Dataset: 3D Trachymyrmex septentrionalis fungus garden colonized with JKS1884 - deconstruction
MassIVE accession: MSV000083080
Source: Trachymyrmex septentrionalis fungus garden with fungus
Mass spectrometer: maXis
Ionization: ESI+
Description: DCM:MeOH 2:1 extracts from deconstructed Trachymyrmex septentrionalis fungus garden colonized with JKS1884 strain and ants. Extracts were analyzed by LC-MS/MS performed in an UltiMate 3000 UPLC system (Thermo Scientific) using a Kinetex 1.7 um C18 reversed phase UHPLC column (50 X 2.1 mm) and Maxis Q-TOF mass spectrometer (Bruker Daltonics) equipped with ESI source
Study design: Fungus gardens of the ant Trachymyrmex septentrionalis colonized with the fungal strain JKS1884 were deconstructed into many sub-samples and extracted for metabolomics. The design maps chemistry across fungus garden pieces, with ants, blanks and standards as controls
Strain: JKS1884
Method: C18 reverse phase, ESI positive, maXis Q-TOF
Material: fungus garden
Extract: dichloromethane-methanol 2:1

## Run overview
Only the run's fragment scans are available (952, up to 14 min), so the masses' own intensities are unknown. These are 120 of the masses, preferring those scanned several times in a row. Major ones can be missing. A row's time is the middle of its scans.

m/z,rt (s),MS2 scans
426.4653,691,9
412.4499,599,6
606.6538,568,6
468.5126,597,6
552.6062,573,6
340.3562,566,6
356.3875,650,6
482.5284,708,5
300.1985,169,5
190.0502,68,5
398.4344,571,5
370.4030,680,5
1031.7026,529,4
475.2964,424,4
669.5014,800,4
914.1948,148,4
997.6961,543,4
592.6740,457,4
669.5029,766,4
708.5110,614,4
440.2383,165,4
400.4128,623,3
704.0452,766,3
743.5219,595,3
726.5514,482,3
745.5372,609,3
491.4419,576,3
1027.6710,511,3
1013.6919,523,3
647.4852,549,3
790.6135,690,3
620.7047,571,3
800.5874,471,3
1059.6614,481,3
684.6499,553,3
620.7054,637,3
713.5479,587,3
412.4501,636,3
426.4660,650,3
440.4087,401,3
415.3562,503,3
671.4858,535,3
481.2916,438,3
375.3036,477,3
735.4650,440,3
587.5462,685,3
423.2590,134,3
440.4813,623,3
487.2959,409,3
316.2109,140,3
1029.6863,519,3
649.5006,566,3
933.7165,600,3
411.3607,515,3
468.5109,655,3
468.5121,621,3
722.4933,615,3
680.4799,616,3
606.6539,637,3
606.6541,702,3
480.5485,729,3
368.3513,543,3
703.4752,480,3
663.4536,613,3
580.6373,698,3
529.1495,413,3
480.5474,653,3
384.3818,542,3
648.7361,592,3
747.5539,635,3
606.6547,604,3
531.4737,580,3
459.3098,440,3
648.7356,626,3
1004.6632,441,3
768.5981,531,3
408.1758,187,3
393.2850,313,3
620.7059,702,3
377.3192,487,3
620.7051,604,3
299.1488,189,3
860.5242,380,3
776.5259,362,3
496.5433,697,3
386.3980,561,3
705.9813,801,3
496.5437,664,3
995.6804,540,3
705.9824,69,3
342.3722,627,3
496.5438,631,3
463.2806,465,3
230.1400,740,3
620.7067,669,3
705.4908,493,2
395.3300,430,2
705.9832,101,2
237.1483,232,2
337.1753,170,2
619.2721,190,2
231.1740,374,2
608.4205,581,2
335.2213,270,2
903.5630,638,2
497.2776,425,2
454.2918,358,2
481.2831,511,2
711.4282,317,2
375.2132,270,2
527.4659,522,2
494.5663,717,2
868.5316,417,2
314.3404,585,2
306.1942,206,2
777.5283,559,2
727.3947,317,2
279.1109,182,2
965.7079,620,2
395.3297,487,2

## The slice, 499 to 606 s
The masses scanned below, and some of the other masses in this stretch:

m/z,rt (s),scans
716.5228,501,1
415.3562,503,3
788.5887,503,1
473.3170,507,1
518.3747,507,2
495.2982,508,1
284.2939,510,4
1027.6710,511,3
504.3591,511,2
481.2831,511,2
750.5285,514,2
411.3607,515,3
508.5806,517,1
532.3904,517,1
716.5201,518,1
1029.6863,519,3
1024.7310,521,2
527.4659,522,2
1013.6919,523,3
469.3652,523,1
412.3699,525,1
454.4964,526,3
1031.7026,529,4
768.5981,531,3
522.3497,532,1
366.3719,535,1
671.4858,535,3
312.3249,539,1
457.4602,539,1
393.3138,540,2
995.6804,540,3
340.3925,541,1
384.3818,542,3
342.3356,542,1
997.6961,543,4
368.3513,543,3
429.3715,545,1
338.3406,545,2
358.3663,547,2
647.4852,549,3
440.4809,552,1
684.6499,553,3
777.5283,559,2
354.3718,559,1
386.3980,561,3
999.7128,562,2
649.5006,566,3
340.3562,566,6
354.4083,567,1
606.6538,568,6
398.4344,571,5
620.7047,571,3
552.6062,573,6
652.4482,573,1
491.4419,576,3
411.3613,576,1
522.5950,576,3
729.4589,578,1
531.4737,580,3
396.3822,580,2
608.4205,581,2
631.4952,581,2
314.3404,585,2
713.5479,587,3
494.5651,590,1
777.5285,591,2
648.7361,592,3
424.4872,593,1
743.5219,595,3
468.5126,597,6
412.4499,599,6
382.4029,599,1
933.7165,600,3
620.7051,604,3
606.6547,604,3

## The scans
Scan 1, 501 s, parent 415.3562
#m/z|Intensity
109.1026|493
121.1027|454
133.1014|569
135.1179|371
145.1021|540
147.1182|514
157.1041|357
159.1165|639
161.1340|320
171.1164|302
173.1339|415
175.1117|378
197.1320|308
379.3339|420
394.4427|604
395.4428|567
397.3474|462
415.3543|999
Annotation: Mass differences fit H2O to 397.3474. By mass alone: 171.1164 C13H15+, 159.1165 C12H15+, 145.1021 C11H13+, 135.1179 C10H15+, 133.1014 C10H13+.

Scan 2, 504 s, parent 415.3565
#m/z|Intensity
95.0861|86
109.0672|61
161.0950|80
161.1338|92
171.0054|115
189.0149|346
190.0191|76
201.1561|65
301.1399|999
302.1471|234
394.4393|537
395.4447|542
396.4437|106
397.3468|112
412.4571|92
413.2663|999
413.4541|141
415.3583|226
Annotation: The ion is C28H47O2+. This scan alone may not settle the call. Much of the strong signal is not assigned to this ion.

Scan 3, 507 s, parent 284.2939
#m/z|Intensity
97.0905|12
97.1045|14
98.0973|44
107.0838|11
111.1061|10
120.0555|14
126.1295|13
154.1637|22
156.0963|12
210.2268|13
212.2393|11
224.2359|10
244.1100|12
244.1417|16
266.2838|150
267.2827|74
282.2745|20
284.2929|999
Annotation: Mass differences fit H2O to 266.2838. By mass alone: 98.0973 C6H12N+.

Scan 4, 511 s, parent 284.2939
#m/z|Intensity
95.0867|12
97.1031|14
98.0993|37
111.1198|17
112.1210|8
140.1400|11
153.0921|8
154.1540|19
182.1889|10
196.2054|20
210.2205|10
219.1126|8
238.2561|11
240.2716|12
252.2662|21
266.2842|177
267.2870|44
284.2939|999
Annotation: Tentative composition C18H38NO+. This scan alone may not settle the call.
Peak formulas, by exact mass:
  m/z 95.0867 C7H11+
  m/z 196.2054 C13H26N+
  m/z 266.2842 C18H36N+
  m/z 284.2939 C18H38NO+ precursor

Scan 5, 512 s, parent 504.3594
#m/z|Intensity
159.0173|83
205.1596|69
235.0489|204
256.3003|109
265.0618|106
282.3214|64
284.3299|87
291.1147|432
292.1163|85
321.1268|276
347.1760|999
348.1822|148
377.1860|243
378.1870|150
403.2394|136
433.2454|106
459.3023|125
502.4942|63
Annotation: Tentatively bis(2,4-ditert-butylphenyl) ethyl phosphite, CCOP(Oc1ccc(C(C)(C)C)cc1C(C)(C)C)Oc1ccc(C(C)(C)C)cc1C(C)(C)C (C30H47O3P, [M+NH4]+).
Peak formulas, by exact mass:
  m/z 256.3003 C17H38N+
  m/z 291.1147 C16H20O3P+
  m/z 347.1760 C20H28O3P+
  m/z 403.2394 C24H36O3P+
  m/z 459.3023 C28H44O3P+
Ranked candidates for C30H47O3P [M+NH4]+:
  bis(2,4-ditert-butylphenyl) ethyl phosphite, CCOP(Oc1ccc(C(C)(C)C)cc1C(C)(C)C)Oc1ccc(C(C)(C)C)cc1C(C)(C)C: 60%
  other: 40%

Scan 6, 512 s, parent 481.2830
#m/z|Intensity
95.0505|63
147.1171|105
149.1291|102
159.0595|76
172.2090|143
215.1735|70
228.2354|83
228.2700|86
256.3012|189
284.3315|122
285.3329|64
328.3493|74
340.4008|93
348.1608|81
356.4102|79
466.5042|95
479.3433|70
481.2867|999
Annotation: The ion is C28H43NaO3P+. Another ion of the same compound would help confirm this.

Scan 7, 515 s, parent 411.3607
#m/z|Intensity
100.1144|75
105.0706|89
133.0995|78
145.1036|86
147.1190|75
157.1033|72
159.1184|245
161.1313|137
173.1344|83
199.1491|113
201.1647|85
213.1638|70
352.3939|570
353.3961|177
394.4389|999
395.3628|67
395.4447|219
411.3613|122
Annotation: Tentative composition C29H47O+. Another ion of the same compound would help confirm this. Much of the strong signal is not assigned to this ion.

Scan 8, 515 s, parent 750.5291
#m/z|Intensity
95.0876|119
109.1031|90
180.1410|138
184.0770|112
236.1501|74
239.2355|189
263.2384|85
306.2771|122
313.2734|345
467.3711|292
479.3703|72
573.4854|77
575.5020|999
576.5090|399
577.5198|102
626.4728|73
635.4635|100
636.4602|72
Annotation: Tentative composition C39H77NO10P+.
Peak formulas, by exact mass:
  m/z 184.0770 C12H10NO+
  m/z 236.1501 C10H22NO5+
  m/z 263.2384 C18H31O+
  m/z 313.2734 C19H37O3+
  m/z 575.5020 C37H67O4+
  m/z 576.5090 C37H68O4+•
  m/z 577.5198 C37H69O4+
  m/z 635.4635 C34H68O8P+
  m/z 636.4602 C33H67NO8P+

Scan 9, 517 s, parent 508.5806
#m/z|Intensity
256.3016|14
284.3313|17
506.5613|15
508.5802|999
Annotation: The ion is C35H74N+.
Peak formulas, by exact mass:
  m/z 256.3016 C17H38N+
  m/z 284.3313 C19H42N+
  m/z 508.5802 C35H74N+ precursor
Ranked candidates:
  N-hexadecyl-N-methyloctadecan-1-amine, CCCCCCCCCCCCCCCCCCN(C)CCCCCCCCCCCCCCCC as [M+H]+: 13%
  dimethyl-octadecyl-pentadecylazanium, CCCCCCCCCCCCCCCCCC[N+](C)(C)CCCCCCCCCCCCCCC as [M]+: 12%
  other: 75%

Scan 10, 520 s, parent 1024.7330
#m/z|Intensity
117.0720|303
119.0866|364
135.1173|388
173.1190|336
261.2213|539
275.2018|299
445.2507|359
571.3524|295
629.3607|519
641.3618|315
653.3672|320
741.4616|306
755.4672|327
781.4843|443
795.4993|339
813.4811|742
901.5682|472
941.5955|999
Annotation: By mass alone: 135.1173 C10H15+, 119.0866 C9H11+.

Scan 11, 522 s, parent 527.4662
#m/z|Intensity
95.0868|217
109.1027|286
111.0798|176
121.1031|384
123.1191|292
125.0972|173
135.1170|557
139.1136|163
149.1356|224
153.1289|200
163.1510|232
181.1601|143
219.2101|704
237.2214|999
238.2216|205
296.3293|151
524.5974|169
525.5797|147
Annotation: Tentative formulas, best first: C32H63O5+, score 0.34. By mass alone: 135.1170 C10H15+, 125.0972 C8H13O+.

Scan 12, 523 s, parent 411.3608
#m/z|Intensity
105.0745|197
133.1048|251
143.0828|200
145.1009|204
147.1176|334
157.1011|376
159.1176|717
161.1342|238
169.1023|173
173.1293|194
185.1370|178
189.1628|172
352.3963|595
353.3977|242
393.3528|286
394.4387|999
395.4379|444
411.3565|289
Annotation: Tentative composition C29H47O+. Another ion of the same compound would help confirm this. Much of the strong signal is not assigned to this ion.

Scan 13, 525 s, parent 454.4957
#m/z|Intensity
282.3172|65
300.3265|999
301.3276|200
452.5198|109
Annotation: Tentative composition C30H64NO+.
Peak formulas, by exact mass:
  m/z 282.3172 C19H40N+
  m/z 300.3265 C19H42NO+

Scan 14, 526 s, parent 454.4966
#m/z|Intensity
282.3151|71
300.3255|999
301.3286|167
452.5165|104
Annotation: Tentative composition C30H64NO+.
Peak formulas, by exact mass:
  m/z 282.3151 C19H40N+
  m/z 300.3255 C19H42NO+

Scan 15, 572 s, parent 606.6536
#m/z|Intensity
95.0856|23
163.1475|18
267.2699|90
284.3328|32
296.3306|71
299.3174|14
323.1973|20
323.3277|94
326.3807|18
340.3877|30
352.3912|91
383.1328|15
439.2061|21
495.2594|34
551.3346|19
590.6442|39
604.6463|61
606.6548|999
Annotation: By mass alone: 163.1475 C12H19+, 95.0856 C7H11+.

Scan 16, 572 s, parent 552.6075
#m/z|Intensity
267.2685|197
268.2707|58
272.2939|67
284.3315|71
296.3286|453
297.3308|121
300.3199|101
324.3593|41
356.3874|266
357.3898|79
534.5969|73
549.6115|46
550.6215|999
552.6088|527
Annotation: Tentative composition C37H78NO+.

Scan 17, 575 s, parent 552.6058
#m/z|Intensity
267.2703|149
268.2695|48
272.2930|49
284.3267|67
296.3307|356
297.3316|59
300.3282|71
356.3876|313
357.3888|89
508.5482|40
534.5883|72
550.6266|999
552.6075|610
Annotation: Tentative composition C37H78NO+.

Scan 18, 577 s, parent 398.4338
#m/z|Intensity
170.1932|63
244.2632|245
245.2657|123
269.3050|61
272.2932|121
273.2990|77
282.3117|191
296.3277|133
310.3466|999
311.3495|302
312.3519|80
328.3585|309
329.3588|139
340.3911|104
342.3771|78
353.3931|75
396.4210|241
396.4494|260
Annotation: Tentative composition C26H56NO+. This scan alone may not settle the call.

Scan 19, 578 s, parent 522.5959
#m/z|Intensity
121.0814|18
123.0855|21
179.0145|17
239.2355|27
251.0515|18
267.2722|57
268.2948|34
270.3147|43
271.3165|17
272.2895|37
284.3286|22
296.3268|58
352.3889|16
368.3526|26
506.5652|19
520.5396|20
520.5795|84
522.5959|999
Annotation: Tentative composition C36H76N+.

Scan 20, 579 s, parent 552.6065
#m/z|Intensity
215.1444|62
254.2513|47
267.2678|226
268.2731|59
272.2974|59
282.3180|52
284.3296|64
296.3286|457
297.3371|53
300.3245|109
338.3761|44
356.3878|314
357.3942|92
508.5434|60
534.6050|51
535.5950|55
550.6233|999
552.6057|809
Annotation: Tentative composition C37H78NO+.

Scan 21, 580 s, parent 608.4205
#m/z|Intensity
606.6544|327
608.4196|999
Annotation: Tentative composition C36H60NNaO3P+. Another ion of the same compound would help confirm this.

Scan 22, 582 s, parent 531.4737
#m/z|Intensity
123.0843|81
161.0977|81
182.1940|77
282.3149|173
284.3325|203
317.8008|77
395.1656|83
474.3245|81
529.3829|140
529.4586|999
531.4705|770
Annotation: Tentative formulas, best first: C30H63N2O5+, score 0.08.

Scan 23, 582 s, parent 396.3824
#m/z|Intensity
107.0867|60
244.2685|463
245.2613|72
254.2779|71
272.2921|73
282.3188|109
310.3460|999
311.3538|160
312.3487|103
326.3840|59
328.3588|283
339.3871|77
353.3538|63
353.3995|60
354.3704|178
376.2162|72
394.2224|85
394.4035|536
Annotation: Tentative composition C25H50NO2+. This scan alone may not settle the call.
Peak formulas, by exact mass:
  m/z 107.0867 C8H11+
  m/z 310.3460 C21H44N+
  m/z 328.3588 C21H46NO+

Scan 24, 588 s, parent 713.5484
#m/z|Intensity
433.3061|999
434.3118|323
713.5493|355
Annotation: Tentative composition C46H74NaO4+.
Peak formulas, by exact mass:
  m/z 433.3061 C28H42NaO2+
  m/z 713.5493 C46H74NaO4+ precursor

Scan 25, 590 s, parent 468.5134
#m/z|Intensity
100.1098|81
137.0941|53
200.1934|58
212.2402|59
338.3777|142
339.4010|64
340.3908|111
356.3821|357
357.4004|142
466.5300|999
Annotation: Tentative composition C31H66NO+. The call may need more than this one scan. Much of the strong signal is not assigned to this ion.

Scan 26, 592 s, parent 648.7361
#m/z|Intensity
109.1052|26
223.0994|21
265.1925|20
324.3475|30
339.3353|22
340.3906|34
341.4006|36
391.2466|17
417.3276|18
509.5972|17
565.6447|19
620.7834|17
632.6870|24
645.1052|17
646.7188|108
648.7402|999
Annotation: Tentative composition C45H94N+. This scan alone may not settle the call.

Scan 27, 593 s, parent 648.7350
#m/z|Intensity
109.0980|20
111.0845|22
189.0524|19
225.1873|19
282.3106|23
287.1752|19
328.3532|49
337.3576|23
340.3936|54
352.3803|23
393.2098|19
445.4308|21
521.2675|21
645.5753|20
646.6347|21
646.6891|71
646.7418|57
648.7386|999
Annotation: Tentative composition C45H94N+. This scan alone may not settle the call.

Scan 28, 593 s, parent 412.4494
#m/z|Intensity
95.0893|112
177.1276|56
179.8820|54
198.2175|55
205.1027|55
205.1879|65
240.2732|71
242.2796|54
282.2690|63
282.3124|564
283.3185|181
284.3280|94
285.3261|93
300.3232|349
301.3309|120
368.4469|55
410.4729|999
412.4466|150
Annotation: Tentative composition C27H58NO+. This scan alone may not settle the call. Much of the strong signal is not assigned to this ion.

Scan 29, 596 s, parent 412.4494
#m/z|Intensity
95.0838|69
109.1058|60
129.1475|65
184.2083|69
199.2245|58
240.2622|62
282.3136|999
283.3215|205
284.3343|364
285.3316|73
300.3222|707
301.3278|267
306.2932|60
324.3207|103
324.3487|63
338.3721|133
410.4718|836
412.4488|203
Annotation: Tentative composition C27H58NO+. This scan alone may not settle the call. Much of the strong signal is not assigned to this ion.

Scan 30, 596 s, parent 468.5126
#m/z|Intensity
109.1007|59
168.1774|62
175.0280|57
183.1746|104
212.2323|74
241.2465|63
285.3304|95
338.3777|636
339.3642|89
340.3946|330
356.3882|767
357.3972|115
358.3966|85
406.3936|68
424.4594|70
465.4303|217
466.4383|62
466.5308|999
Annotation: The ion is C31H66NO+. This scan alone may not settle the call.
Peak formulas, by exact mass:
  m/z 109.1007 C8H13+
  m/z 183.1746 C12H23O+
  m/z 338.3777 C23H48N+
  m/z 339.3642 C23H47O+
  m/z 340.3946 C23H50N+
  m/z 356.3882 C23H50NO+

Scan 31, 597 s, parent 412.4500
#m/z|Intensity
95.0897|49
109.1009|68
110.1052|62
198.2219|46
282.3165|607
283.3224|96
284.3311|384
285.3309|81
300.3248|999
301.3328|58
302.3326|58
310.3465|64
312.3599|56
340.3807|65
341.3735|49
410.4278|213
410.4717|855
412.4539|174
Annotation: The ion is C27H58NO+. This scan alone may not settle the call.

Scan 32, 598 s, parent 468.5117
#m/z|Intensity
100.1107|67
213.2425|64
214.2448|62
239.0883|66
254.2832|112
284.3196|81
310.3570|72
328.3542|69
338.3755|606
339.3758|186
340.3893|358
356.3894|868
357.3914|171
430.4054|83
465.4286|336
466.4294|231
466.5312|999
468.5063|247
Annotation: Tentative composition C31H66NO+. Much of the strong signal is not assigned to this ion.

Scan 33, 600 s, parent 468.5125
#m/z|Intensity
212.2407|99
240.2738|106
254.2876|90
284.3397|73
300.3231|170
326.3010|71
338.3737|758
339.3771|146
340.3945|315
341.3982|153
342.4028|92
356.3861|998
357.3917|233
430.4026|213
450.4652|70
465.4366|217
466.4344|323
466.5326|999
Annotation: The ion is C31H66NO+. This scan alone may not settle the call. Much of the strong signal is not assigned to this ion.

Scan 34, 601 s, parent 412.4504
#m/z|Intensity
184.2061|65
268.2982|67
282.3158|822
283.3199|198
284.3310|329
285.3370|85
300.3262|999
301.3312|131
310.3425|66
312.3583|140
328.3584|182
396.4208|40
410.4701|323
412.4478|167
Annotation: Tentative composition C27H58NO+.
Peak formulas, by exact mass:
  m/z 184.2061 C12H26N+
  m/z 282.3158 C19H40N+
  m/z 284.3310 C19H42N+
  m/z 300.3262 C19H42NO+
  m/z 328.3584 C21H46NO+
  m/z 396.4208 C26H54NO+
  m/z 412.4478 C27H58NO+ precursor

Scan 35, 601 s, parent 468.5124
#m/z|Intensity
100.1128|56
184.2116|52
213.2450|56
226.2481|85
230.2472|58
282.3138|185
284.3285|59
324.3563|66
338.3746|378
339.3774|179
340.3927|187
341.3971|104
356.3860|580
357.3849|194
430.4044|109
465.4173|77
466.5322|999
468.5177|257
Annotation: Tentative composition C31H66NO+. Much of the strong signal is not assigned to this ion.

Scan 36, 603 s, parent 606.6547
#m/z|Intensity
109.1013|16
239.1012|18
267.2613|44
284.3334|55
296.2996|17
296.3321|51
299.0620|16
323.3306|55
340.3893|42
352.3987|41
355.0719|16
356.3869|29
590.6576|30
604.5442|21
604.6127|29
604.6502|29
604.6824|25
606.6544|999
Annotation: Reads as siloxane background ion. This scan alone may not settle the call.

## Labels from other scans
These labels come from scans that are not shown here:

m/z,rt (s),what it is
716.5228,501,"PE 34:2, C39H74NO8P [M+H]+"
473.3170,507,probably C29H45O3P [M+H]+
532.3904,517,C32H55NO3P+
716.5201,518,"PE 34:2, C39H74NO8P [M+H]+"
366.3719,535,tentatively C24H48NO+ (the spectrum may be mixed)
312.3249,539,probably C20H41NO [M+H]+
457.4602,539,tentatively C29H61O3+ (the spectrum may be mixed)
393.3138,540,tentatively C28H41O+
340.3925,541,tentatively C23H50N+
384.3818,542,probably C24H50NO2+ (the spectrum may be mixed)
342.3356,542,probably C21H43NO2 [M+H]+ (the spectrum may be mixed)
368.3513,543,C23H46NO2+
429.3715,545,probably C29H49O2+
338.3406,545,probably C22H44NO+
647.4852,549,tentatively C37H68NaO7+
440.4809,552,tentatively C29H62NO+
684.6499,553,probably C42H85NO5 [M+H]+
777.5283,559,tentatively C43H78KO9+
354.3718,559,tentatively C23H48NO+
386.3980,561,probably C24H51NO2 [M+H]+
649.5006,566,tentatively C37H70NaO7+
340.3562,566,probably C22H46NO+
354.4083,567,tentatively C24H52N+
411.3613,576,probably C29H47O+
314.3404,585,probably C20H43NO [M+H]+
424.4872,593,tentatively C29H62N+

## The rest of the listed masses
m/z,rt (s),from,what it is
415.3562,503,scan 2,probably C28H47O2+ (the spectrum may be mixed)
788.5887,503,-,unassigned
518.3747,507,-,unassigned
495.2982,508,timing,probably [M+Na]+ of the molecule that gives 473.3170 (C29H45O3P)
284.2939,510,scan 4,tentatively C18H38NO+
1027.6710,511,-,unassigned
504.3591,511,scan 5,"tentatively bis(2,4-ditert-butylphenyl) ethyl phosphite, C30H47O3P [M+NH4]+, usually a lab contaminant"
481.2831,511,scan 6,probably C28H43NaO3P+
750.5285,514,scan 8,tentatively C39H77NO10P+
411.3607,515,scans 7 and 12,tentatively C29H47O+ (the spectrum may be mixed)
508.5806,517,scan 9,C35H74N+
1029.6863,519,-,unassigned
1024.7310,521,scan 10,unassigned
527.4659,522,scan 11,unassigned
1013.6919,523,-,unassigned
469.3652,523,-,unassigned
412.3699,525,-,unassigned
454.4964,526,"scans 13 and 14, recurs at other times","tentatively C30H64NO+ (perhaps background, or a peak's tail)"
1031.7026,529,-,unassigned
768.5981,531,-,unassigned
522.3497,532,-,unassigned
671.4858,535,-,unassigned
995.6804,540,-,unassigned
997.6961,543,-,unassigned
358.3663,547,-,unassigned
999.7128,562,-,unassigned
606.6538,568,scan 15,unassigned
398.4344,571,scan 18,tentatively C26H56NO+
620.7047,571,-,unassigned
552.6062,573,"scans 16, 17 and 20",tentatively C37H78NO+
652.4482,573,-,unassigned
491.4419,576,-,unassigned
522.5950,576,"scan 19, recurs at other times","tentatively C36H76N+ (perhaps background, or a peak's tail)"
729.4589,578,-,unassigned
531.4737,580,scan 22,unassigned
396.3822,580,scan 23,tentatively C25H50NO2+
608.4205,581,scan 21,tentatively C36H60NNaO3P+
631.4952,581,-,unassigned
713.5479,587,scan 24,tentatively C46H74NaO4+
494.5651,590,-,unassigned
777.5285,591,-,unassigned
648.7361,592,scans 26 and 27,tentatively C45H94N+
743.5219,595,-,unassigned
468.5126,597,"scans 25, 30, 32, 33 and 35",tentatively C31H66NO+ (the spectrum may be mixed)
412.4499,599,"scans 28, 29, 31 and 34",tentatively C27H58NO+ (the spectrum may be mixed)
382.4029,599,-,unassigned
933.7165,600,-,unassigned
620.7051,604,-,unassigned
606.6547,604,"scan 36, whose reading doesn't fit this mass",unassigned

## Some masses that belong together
- At 507 s, 2 masses probably come from one molecule, C29H45O3P: 473.3170 [M+H]+ and 495.2982 [M+Na]+.